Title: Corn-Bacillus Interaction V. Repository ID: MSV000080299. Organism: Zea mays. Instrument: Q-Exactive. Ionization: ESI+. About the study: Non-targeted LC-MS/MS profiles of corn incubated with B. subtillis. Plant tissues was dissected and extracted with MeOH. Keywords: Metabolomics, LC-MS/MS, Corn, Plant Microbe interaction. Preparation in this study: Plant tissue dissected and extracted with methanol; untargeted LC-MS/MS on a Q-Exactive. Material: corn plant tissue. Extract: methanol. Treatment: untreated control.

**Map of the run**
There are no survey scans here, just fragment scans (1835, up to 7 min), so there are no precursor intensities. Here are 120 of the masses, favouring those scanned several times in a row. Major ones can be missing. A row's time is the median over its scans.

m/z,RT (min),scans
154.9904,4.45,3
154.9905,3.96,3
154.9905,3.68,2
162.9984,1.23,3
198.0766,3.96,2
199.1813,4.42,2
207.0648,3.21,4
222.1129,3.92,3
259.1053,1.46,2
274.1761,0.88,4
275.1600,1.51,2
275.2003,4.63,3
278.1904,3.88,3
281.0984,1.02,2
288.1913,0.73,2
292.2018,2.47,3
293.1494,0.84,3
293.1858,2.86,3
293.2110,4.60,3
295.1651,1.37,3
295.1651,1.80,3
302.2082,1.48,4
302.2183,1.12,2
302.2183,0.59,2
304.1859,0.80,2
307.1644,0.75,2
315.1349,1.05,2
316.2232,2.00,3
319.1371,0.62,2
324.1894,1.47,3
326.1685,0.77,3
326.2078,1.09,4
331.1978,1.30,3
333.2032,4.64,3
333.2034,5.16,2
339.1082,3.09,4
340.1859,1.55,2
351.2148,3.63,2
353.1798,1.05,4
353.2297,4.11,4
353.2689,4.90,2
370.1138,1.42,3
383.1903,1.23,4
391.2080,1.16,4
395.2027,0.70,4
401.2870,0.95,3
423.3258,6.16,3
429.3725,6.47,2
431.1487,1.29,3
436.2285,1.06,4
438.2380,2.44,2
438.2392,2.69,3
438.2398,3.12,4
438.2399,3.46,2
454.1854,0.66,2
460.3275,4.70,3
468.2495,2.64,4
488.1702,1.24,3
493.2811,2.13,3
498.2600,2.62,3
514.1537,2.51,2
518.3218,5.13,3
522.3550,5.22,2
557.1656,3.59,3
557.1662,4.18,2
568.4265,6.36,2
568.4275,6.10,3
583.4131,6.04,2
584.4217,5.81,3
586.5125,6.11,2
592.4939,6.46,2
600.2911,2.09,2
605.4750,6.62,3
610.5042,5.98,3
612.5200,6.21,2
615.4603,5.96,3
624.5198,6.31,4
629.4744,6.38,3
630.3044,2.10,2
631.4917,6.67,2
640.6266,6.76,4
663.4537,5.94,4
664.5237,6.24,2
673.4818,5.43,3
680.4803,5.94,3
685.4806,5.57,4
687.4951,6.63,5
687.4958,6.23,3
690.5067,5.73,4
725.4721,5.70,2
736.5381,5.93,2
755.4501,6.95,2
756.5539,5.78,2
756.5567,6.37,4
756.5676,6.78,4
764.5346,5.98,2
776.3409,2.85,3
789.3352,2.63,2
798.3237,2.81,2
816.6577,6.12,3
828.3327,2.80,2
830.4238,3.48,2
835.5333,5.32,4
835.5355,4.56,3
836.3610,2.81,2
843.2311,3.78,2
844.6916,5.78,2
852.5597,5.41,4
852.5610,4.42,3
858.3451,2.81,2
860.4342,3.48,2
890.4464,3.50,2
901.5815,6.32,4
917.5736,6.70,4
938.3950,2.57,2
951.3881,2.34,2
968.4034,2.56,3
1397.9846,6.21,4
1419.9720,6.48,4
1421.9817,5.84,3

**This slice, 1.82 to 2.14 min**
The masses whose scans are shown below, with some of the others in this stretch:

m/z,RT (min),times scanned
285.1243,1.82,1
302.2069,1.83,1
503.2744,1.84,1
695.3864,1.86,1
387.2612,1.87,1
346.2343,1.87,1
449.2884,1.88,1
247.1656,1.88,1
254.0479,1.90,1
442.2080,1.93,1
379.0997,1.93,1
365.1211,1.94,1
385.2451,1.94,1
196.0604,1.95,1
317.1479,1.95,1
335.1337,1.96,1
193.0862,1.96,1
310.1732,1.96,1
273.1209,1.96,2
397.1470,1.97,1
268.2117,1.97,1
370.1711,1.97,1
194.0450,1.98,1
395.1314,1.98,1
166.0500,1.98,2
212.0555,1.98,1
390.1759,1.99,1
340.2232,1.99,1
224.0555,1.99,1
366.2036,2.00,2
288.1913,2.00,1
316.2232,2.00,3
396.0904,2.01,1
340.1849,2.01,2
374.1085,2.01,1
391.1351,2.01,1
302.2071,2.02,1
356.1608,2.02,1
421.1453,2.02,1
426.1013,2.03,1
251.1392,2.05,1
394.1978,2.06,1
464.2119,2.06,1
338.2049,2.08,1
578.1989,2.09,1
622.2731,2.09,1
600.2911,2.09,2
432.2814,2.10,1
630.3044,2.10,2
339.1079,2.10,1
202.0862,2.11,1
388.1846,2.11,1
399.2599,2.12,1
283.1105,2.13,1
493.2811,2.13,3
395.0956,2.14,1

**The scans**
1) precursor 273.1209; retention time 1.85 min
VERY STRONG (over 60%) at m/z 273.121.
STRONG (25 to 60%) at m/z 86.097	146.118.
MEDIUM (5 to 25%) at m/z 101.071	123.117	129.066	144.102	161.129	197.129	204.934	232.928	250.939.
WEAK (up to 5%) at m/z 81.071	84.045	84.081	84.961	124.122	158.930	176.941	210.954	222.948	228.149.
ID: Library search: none. Formula: undetermined. Small ions: 123.117 C9H15+, 101.071 C4H9N2O+, 86.097 C5H12N+, 84.081 C5H10N+, 84.045 C4H6NO+, 81.071 C6H9+. Possible markers: 86.097 (leucine or isoleucine immonium).

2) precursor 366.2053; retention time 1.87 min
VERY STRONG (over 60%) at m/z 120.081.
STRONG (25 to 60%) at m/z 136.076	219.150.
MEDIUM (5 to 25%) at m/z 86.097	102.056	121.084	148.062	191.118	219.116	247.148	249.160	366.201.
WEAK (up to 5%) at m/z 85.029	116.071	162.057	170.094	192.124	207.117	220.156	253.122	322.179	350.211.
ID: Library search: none. Formula candidates: C15H32N3O5S+, score 0.33. Small ions: 120.081 C8H10N+, 102.056 C4H8NO2+, 86.097 C5H12N+. Possible markers: 120.081 (phenylalanine immonium), 86.097 (leucine or isoleucine immonium).

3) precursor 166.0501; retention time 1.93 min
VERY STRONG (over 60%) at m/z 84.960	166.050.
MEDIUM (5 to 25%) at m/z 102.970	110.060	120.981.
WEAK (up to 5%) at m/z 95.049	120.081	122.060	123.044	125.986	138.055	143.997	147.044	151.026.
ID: Composition C8H8NO3+; not identified further. May be an in-source fragment.

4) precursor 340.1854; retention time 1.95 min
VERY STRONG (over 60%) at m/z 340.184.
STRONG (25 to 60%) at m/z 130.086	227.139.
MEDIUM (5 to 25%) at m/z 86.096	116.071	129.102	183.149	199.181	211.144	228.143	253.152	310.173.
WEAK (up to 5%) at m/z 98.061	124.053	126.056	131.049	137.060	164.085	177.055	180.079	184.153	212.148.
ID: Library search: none. Formula: undetermined. Mass differences fit C5H7NO3 to 211.144. Small ions: 116.071 C5H10NO2+, 98.061 C5H8NO+, 86.096 C5H12N+. Possible markers: 86.096 (leucine or isoleucine immonium).

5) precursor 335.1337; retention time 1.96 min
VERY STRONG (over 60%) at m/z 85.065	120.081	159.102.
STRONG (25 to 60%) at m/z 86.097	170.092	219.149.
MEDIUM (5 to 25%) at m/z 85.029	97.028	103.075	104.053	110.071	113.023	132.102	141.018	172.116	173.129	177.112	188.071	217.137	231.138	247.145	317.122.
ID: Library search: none. Formula candidates: C15H19N4O5+, score 0.18. Mass differences fit C6H8O6 to 159.102. Small ions: 120.081 C8H10N+, 113.023 C5H5O3+, 86.097 C5H12N+, 85.029 C4H5O2+. Possible markers: 120.081 (phenylalanine immonium), 86.097 (leucine or isoleucine immonium).

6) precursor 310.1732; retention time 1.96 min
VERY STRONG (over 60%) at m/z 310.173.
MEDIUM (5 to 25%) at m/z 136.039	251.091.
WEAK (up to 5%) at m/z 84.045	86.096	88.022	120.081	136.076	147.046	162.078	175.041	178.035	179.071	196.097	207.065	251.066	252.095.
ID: Composition C13H25N3NaO4+; not identified further. Another ion of the same compound would help confirm this.

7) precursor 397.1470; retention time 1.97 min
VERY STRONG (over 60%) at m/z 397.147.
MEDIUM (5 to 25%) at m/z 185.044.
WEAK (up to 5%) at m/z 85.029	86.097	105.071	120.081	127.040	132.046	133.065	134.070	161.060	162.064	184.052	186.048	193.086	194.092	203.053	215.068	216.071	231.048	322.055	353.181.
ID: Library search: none. Formula: undetermined. Small ions: 120.081 C8H10N+, 105.071 C8H9+, 86.097 C5H12N+, 85.029 C4H5O2+. Possible markers: 120.081 (phenylalanine immonium), 86.097 (leucine or isoleucine immonium).

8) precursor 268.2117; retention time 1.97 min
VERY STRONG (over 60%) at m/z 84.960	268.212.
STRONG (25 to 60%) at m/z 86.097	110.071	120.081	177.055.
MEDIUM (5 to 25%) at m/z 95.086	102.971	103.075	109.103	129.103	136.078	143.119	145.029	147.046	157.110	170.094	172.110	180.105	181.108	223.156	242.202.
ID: Ion formula probably C12H30NO5+. A better scan would help confirm this.

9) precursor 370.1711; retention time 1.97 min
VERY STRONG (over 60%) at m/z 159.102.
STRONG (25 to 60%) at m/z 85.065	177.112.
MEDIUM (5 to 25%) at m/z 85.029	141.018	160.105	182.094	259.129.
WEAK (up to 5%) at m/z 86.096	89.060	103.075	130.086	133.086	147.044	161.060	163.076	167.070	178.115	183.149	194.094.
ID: Ion C14H28NO10+, likely [M+NH4]+ of C14H24O10; structure open.
Annotated peaks:
m/z 177.112 C8H17O4+ (C6H11NO6 lost)
m/z 167.070 C9H11O3+
m/z 159.102 C8H15O3+
m/z 147.044 C9H7O2+
m/z 141.018 C6H5O4+
m/z 89.060 C4H9O2+
m/z 85.065 C5H9O+
m/z 85.029 C4H5O2+

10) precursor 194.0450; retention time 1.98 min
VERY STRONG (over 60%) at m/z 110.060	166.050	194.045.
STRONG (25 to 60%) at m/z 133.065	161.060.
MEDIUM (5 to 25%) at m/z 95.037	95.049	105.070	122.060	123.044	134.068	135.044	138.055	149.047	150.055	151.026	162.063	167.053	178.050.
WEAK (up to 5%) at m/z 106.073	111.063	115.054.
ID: Composition C9H8NO4+; not identified further.
Annotated peaks:
m/z 194.045 precursor
m/z 166.050 C8H8NO3+ (CO lost)
m/z 151.026 C7H5NO3+•
m/z 150.055 C8H8NO2+ (CO2 lost)
m/z 149.047 C8H7NO2+•
m/z 138.055 C7H8NO2+ (C2O2 lost)
m/z 135.044 C8H7O2+ (CHNO2 lost)
m/z 123.044 C7H7O2+ (C2HNO2 lost)
m/z 122.060 C7H8NO+ (C2O3 lost)
m/z 110.060 C6H8NO+ (C3O3 lost)
m/z 95.049 C6H7O+ (C3HNO3 lost)

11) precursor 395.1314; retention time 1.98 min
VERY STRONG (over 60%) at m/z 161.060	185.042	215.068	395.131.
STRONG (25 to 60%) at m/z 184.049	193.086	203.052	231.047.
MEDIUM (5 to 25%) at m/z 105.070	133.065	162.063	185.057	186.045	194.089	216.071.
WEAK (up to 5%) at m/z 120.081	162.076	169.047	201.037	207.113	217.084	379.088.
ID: Ion C17H24NaO9+, likely [M+Na]+ of C17H24O9; structure open.
Chance of each structure for C17H24O9 [M+Na]+:
44% Isosyringin, COc1cc(C=CCOC2OC(CO)C(O)C(O)C2O)cc(OC)c1O
5% Syringin, COc1cc(C=CCO)cc(OC)c1OC1OC(CO)C(O)C(O)C1O
51% not listed
Annotated peaks:
m/z 395.131 precursor
m/z 231.047 C7H12NaO7+ (C10H12O2 lost)
m/z 215.068 C11H12NaO3+ (C6H12O6 lost)
m/z 203.052 C6H12NaO6+ (C11H12O3 lost)
m/z 201.037 C6H10NaO6+ (C11H14O3 lost)
m/z 193.086 C11H13O3+
m/z 185.057 C10H10NaO2+
m/z 185.042 C6H10NaO5+
m/z 184.049 C10H9NaO2+•
m/z 161.060 C10H9O2+
m/z 133.065 C9H9O+
m/z 105.070 C8H9+

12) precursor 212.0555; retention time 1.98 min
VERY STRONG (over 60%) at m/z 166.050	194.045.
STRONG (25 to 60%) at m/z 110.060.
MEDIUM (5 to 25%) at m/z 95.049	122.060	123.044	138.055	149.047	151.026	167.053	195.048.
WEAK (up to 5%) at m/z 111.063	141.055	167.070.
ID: Composition C9H10NO5+; not identified further. Likely class: Benzoxazines.
Annotated peaks:
m/z 194.045 C9H8NO4+ (H2O lost)
m/z 166.050 C8H8NO3+ (CH2O2 lost)
m/z 138.055 C7H8NO2+ (C2H2O3 lost)
m/z 123.044 C7H7O2+ (C2H3NO3 lost)
m/z 122.060 C7H8NO+ (C2H2O4 lost)
m/z 110.060 C6H8NO+ (C3H2O4 lost)
m/z 95.049 C6H7O+ (C3H3NO4 lost)

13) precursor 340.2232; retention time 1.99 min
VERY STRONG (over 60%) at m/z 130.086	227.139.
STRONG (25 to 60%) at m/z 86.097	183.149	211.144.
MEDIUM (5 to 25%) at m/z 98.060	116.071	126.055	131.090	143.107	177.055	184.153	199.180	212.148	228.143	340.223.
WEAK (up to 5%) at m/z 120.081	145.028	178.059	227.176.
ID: Ion C17H30N3O4+, likely [M+H]+ of C17H29N3O4; structure open.
Chance of each structure for C17H29N3O4 [M+H]+:
11% COC(=O)C1CCCN1C(=O)C1CCCN1C(=O)C(N)CC(C)C (in silico)
89% not listed
Annotated peaks:
m/z 340.223 precursor
m/z 227.176 C12H23N2O2+ (C5H7NO2 lost)
m/z 227.139 C11H19N2O3+ (C6H11NO lost)
m/z 211.144 C11H19N2O2+ (C6H11NO2 lost)
m/z 199.180 C11H23N2O+ (C6H7NO3 lost)
m/z 183.149 C10H19N2O+ (C7H11NO3 lost)
m/z 177.055 C10H9O3+
m/z 143.107 C8H15O2+ (C9H15N3O2 lost)
m/z 130.086 C6H12NO2+
m/z 126.055 C6H8NO2+
m/z 116.071 C5H10NO2+
m/z 98.060 C5H8NO+
m/z 86.097 C5H12N+

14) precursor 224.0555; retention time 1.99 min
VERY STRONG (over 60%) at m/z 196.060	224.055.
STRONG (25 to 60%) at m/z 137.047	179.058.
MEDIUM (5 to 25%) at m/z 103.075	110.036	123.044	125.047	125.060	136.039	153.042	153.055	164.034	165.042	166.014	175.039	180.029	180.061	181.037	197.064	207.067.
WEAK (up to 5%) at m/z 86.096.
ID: Composition C10H10NO5+; not identified further.
Annotated peaks:
m/z 224.055 precursor
m/z 196.060 C9H10NO4+ (CO lost)
m/z 181.037 C8H7NO4+•
m/z 180.029 C8H6NO4+ (C2H4O lost)
m/z 179.058 C9H9NO3+•
m/z 166.014 C7H4NO4+ (C3H6O lost)
m/z 164.034 C8H6NO3+ (C2H4O2 lost)
m/z 153.055 C8H9O3+ (C2HNO2 lost)
m/z 153.042 C7H7NO3+•
m/z 137.047 C7H7NO2+•
m/z 136.039 C7H6NO2+ (C3H4O3 lost)
m/z 125.060 C7H9O2+ (C3HNO3 lost)
m/z 123.044 C7H7O2+ (C3H3NO3 lost)
m/z 110.036 C6H6O2+•

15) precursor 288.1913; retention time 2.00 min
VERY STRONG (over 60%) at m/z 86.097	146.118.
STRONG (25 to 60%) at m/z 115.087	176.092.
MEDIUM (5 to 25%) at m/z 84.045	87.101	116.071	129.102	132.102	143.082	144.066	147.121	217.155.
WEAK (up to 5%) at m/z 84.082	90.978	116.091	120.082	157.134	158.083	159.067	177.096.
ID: Ion C13H26N3O4+, likely [M+H]+ of C13H25N3O4; structure open. Likely class: Polypeptides.
Chance of each structure for C13H25N3O4 [M+H]+:
12% COC(=O)C(CC(C)C)NC(=O)C(C)NC(=O)C(C)N (in silico)
4% CCC(C)C(NC(=O)C(C)NC(=O)C(C)N)C(=O)OC (in silico)
84% not listed
Annotated peaks:
m/z 217.155 C10H21N2O3+ (C3H5NO lost)
m/z 176.092 C7H14NO4+ (C6H12N2 lost)
m/z 157.134 C8H17N2O+ (C5H9NO3 lost)
m/z 146.118 C7H16NO2+ (C6H10N2O2 lost)
m/z 144.066 C6H10NO3+ (C7H16N2O lost)
m/z 143.082 C6H11N2O2+ (C7H15NO2 lost)
m/z 132.102 C6H14NO2+ (C7H12N2O2 lost)
m/z 129.102 C6H13N2O+ (C7H13NO3 lost)
m/z 116.071 C5H10NO2+ (C8H16N2O2 lost)
m/z 115.087 C5H11N2O+ (C8H15NO3 lost)
m/z 86.097 C5H12N+
m/z 84.045 C4H6NO+

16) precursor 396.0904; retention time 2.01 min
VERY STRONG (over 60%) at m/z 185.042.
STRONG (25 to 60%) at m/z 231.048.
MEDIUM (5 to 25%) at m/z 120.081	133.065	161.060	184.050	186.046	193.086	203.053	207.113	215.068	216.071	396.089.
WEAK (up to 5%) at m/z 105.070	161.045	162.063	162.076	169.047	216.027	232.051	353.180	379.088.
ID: Tentatively DIMBOA + O-Hex, COc1ccc2c(c1)OC(OC1OC(CO)C(O)C(O)C1O)C(=O)N2O or a related isomer (C15H19NO10, [M+Na]+). A better scan would help confirm this.
Annotated peaks:
m/z 396.089 precursor
m/z 231.048 C7H12NaO7+ (C8H7NO3 lost)
m/z 215.068 C11H12NaO3+ (C4H7NO7 lost)
m/z 203.053 C6H12NaO6+ (C9H7NO4 lost)
m/z 193.086 C11H13O3+
m/z 185.042 C6H10NaO5+
m/z 162.076 C6H12NO4+
m/z 161.060 C10H9O2+
m/z 133.065 C9H9O+
m/z 120.081 C8H10N+

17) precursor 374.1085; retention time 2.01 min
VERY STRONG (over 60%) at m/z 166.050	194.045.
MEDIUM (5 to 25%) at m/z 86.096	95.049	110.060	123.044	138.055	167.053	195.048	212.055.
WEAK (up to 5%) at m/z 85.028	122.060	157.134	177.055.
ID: Appears at about the same time as scan 16, and together they fit one molecule, C15H19NO10, as [M+Na]+ there and [M+H]+ here. Level 3: C15H19NO10 | [M+H]+ | DIMBOA + O-Hex or isomer | c12ccc(OC)cc1OC(OC1OC(CO)C(O)C(O)C1O)C(=O)N2O. Belongs to Organic oxygen compounds > Organooxygen compounds.
Annotated peaks:
m/z 212.055 C9H10NO5+ (C6H10O5 lost)
m/z 194.045 C9H8NO4+ (C6H12O6 lost)
m/z 166.050 C8H8NO3+
m/z 138.055 C7H8NO2+
m/z 122.060 C7H8NO+
m/z 110.060 C6H8NO+
m/z 95.049 C6H7O+
m/z 85.028 C4H5O2+

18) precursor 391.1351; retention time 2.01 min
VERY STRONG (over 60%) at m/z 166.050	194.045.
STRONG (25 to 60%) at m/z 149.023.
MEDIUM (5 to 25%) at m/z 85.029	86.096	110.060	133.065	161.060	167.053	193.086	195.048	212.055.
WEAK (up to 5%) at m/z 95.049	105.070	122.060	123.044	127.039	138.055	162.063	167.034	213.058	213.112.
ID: Comes out with scan 16, and the two masses fit one molecule, C15H19NO10, as [M+Na]+ there and [M+NH4]+ here. Likely DIMBOA + O-Hex, COc1ccc2c(c1)OC(OC1OC(CO)C(O)C(O)C1O)C(=O)N2O or a close isomer (C15H19NO10, [M+NH4]+). Likely class: Organooxygen compounds.
Annotated peaks:
m/z 213.112 C11H17O4+ (C4H6N2O6 lost)
m/z 212.055 C9H10NO5+ (C6H13NO5 lost)
m/z 194.045 C9H8NO4+ (C6H15NO6 lost)
m/z 193.086 C11H13O3+ (C4H10N2O7 lost)
m/z 166.050 C8H8NO3+
m/z 161.060 C10H9O2+
m/z 149.023 C8H5O3+
m/z 138.055 C7H8NO2+
m/z 133.065 C9H9O+
m/z 123.044 C7H7O2+
m/z 110.060 C6H8NO+
m/z 86.096 C5H12N+
m/z 85.029 C4H5O2+

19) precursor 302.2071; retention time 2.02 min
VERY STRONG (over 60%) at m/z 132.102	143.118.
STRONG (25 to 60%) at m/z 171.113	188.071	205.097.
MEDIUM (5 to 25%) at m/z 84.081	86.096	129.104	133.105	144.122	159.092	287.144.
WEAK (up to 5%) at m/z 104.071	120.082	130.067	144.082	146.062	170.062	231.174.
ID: Ion C14H28N3O4+, likely [M+H]+ of C14H27N3O4; structure open.
Annotated peaks:
m/z 171.113 C8H15N2O2+ (C6H13NO2 lost)
m/z 159.092 C10H11N2+
m/z 143.118 C7H15N2O+ (C7H13NO3 lost)
m/z 132.102 C6H14NO2+ (C8H14N2O2 lost)
m/z 86.096 C5H12N+
m/z 84.081 C5H10N+

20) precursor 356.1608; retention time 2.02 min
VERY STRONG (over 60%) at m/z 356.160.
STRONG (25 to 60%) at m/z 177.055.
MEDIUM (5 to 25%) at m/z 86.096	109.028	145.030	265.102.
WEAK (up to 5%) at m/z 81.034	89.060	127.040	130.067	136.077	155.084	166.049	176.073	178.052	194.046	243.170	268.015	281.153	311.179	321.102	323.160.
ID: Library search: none. Formula: undetermined. Small ions: 89.060 C4H9O2+, 86.096 C5H12N+, 81.034 C5H5O+. Possible markers: 86.096 (leucine or isoleucine immonium).

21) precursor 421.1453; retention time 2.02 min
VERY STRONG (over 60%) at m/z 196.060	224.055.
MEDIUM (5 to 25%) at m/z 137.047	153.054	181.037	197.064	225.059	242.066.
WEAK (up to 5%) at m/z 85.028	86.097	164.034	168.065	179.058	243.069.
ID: Likely COc1ccc2c(c1OC)OC(OC1OC(CO)C(O)C(O)C1O)C(=O)N2O or a close isomer (C16H21NO11, [M+NH4]+). Likely class: Organooxygen compounds.
Annotated peaks:
m/z 242.066 C10H12NO6+ (C6H13NO5 lost)
m/z 224.055 C10H10NO5+ (C6H15NO6 lost)
m/z 196.060 C9H10NO4+
m/z 181.037 C8H7NO4+•
m/z 153.054 C8H9O3+

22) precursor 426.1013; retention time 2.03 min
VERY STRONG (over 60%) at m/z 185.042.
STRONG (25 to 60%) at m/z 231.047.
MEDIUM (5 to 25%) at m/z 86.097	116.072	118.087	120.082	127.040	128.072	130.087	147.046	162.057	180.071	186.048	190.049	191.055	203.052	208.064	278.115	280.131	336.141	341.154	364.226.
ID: Elutes with scan 21, and the two masses fit one molecule, C16H21NO11, as [M+NH4]+ there and [M+Na]+ here. The ion is then C16H21NNaO11+.
Chance of each structure for C16H21NO11 [M+Na]+:
42% COc1ccc2c(c1OC)OC(OC1OC(CO)C(O)C(O)C1O)C(=O)N2O
4% COc1ccc2c(c1)OC(O)(C1(O)C(O)OC(CO)C(O)C1O)C(=O)N2OC
3% COc1cc2c(cc1OC)N(O)C(=O)C(OC1OC(CO)C(O)C(O)C1O)O2 (in silico)
3% COc1c(CO)ccc2c1OC(OC1OC(CO)C(O)C(O)C1O)C(=O)N2O
48% not listed
Annotated peaks:
m/z 231.047 C7H12NaO7+ (C9H9NO4 lost)
m/z 203.052 C6H12NaO6+
m/z 191.055 C7H11O6+
m/z 185.042 C6H10NaO5+
m/z 130.087 C6H12NO2+
m/z 127.040 C6H7O3+
m/z 118.087 C5H12NO2+
m/z 86.097 C5H12N+

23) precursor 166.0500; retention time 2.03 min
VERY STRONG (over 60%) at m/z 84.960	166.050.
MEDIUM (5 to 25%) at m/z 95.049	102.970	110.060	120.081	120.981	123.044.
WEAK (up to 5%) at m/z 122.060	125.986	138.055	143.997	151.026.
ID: Ion formula probably C8H8NO3+. May be an in-source fragment.

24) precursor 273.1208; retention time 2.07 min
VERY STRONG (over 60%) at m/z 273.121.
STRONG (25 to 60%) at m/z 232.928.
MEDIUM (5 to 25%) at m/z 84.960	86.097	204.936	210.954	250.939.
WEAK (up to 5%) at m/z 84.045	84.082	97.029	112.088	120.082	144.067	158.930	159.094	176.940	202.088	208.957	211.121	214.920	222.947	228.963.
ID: Composition C13H18N2NaO3+; not identified further. Another ion of the same compound would help confirm this.

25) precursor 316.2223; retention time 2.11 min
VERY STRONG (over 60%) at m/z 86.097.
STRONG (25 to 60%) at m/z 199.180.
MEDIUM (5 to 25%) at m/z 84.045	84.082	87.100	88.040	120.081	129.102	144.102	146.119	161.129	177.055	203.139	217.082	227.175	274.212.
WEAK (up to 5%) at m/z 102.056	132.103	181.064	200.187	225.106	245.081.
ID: Ion C15H30N3O4+, likely [M+H]+ of C15H29N3O4; structure open.
Chance of each structure for C15H29N3O4 [M+H]+:
7% Leu-Leu-Ala, CC(C)CC(N)C(=O)NC(CC(C)C)C(=O)NC(C)C(=O)O
5% Leu-Ala-Leu, CC(C)CC(N)C(=O)NC(C)C(=O)NC(CC(C)C)C(=O)O
4% Leu-Ile-Ala, CCC(C)C(NC(=O)C(N)CC(C)C)C(=O)NC(C)C(=O)O
3% Ile-Ala-Ile, CCC(C)C(N)C(=O)NC(C)C(=O)NC(C(=O)O)C(C)CC
3% Ile-Ile-Ala, CCC(C)C(N)C(=O)NC(C(=O)NC(C)C(=O)O)C(C)CC
78% not listed
Annotated peaks:
m/z 274.212 C13H28N3O3+ (C2H2O lost)
m/z 227.175 C12H23N2O2+ (C3H7NO2 lost)
m/z 203.139 C9H19N2O3+ (C6H11NO lost)
m/z 199.180 C11H23N2O+ (C4H7NO3 lost)
m/z 161.129 C7H17N2O2+ (C8H13NO2 lost)
m/z 144.102 C7H14NO2+ (C8H16N2O2 lost)
m/z 129.102 C6H13N2O+ (C9H17NO3 lost)
m/z 120.081 C8H10N+
m/z 102.056 C4H8NO2+
m/z 88.040 C3H6NO2+
m/z 86.097 C5H12N+
m/z 84.082 C5H10N+
m/z 84.045 C4H6NO+

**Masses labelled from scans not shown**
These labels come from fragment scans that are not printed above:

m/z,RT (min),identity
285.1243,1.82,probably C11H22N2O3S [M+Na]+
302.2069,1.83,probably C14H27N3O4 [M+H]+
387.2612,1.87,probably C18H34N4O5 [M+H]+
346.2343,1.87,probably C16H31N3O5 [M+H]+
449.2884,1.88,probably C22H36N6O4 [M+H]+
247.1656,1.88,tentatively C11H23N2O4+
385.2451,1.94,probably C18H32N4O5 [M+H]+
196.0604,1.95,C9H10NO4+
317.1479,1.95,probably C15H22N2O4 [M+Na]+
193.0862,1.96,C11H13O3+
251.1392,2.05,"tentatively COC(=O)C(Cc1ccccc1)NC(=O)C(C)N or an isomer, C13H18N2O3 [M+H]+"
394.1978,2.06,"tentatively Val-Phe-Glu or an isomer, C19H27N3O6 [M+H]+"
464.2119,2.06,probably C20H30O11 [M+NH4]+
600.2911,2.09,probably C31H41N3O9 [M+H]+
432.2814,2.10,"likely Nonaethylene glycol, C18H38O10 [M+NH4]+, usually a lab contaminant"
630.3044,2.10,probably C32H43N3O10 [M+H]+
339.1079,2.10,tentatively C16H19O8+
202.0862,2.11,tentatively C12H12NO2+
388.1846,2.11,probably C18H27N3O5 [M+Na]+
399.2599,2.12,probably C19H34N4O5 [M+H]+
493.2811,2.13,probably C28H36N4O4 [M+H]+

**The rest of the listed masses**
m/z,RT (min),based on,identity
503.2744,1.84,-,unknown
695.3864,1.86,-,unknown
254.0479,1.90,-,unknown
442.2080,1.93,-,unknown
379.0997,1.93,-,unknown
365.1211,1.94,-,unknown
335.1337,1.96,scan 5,unknown
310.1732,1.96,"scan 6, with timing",probably [M+Na]+ of the molecule that gives 288.1913 (C13H25N3O4)
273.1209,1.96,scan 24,probably C13H18N2NaO3+
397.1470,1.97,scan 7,unknown
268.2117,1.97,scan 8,tentatively C12H30NO5+
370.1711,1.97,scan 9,probably C14H24O10 [M+NH4]+
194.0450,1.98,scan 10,C9H8NO4+
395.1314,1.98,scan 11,probably C17H24O9 [M+Na]+
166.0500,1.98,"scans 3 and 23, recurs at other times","probably C8H8NO3+ (perhaps background, or a peak's tail)"
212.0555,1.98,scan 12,C9H10NO5+
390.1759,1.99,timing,probably [M+NH4]+ of the molecule that gives 395.1314 (C17H24O9)
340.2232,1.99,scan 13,probably C17H29N3O4 [M+H]+
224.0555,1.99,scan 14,C10H10NO5+
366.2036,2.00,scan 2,unknown
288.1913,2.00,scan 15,probably C13H25N3O4 [M+H]+
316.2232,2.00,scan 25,probably C15H29N3O4 [M+H]+
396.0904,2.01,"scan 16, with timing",probably [M+Na]+ of the molecule that gives 391.1351 (likely DIMBOA + O-Hex or an isomer)
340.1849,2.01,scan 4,unknown
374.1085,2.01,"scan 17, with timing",probably [M+H]+ of the molecule that gives 391.1351 (likely DIMBOA + O-Hex or an isomer)
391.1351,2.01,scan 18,"likely DIMBOA + O-Hex or an isomer, C15H19NO10 [M+NH4]+"
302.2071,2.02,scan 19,probably C14H27N3O4 [M+H]+
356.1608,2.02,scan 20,unknown
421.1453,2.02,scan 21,"likely COc1ccc2c(c1OC)OC(OC1OC(CO)C(O)C(O)C1O)C(=O)N2O or an isomer, C16H21NO11 [M+NH4]+"
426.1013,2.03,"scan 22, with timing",probably [M+Na]+ of the molecule that gives 421.1453 (C16H21NO11)
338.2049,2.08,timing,probably [M+Na]+ of the molecule that gives 316.2232 (C15H29N3O4)
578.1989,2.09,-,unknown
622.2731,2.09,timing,probably [M+Na]+ of the molecule that gives 600.2911 (C31H41N3O9)
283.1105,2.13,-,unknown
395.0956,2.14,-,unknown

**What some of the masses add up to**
- At 1.98 min, 2 masses probably come from one molecule, C17H24O9: 395.1314 [M+Na]+ and 390.1759 [M+NH4]+.
- At 2.00 min, 2 masses probably come from one molecule, C13H25N3O4: 288.1913 [M+H]+ and 310.1732 [M+Na]+.
- At 2.00 min, 2 masses probably come from one molecule, C15H29N3O4: 316.2232 [M+H]+ and 338.2049 [M+Na]+.
- At 2.01 min, 3 masses probably come from one molecule, likely DIMBOA + O-Hex or an isomer (C15H19NO10): 391.1351 [M+NH4]+, 374.1085 [M+H]+ and 396.0904 [M+Na]+.
- At 2.02 min, 2 masses probably come from one molecule, likely COc1ccc2c(c1OC)OC(OC1OC(CO)C(O)C(O)C1O)C(=O)N2O or an isomer (C16H21NO11): 421.1453 [M+NH4]+ and 426.1013 [M+Na]+.
- At 2.09 min, 2 masses probably come from one molecule, C31H41N3O9: 600.2911 [M+H]+ and 622.2731 [M+Na]+.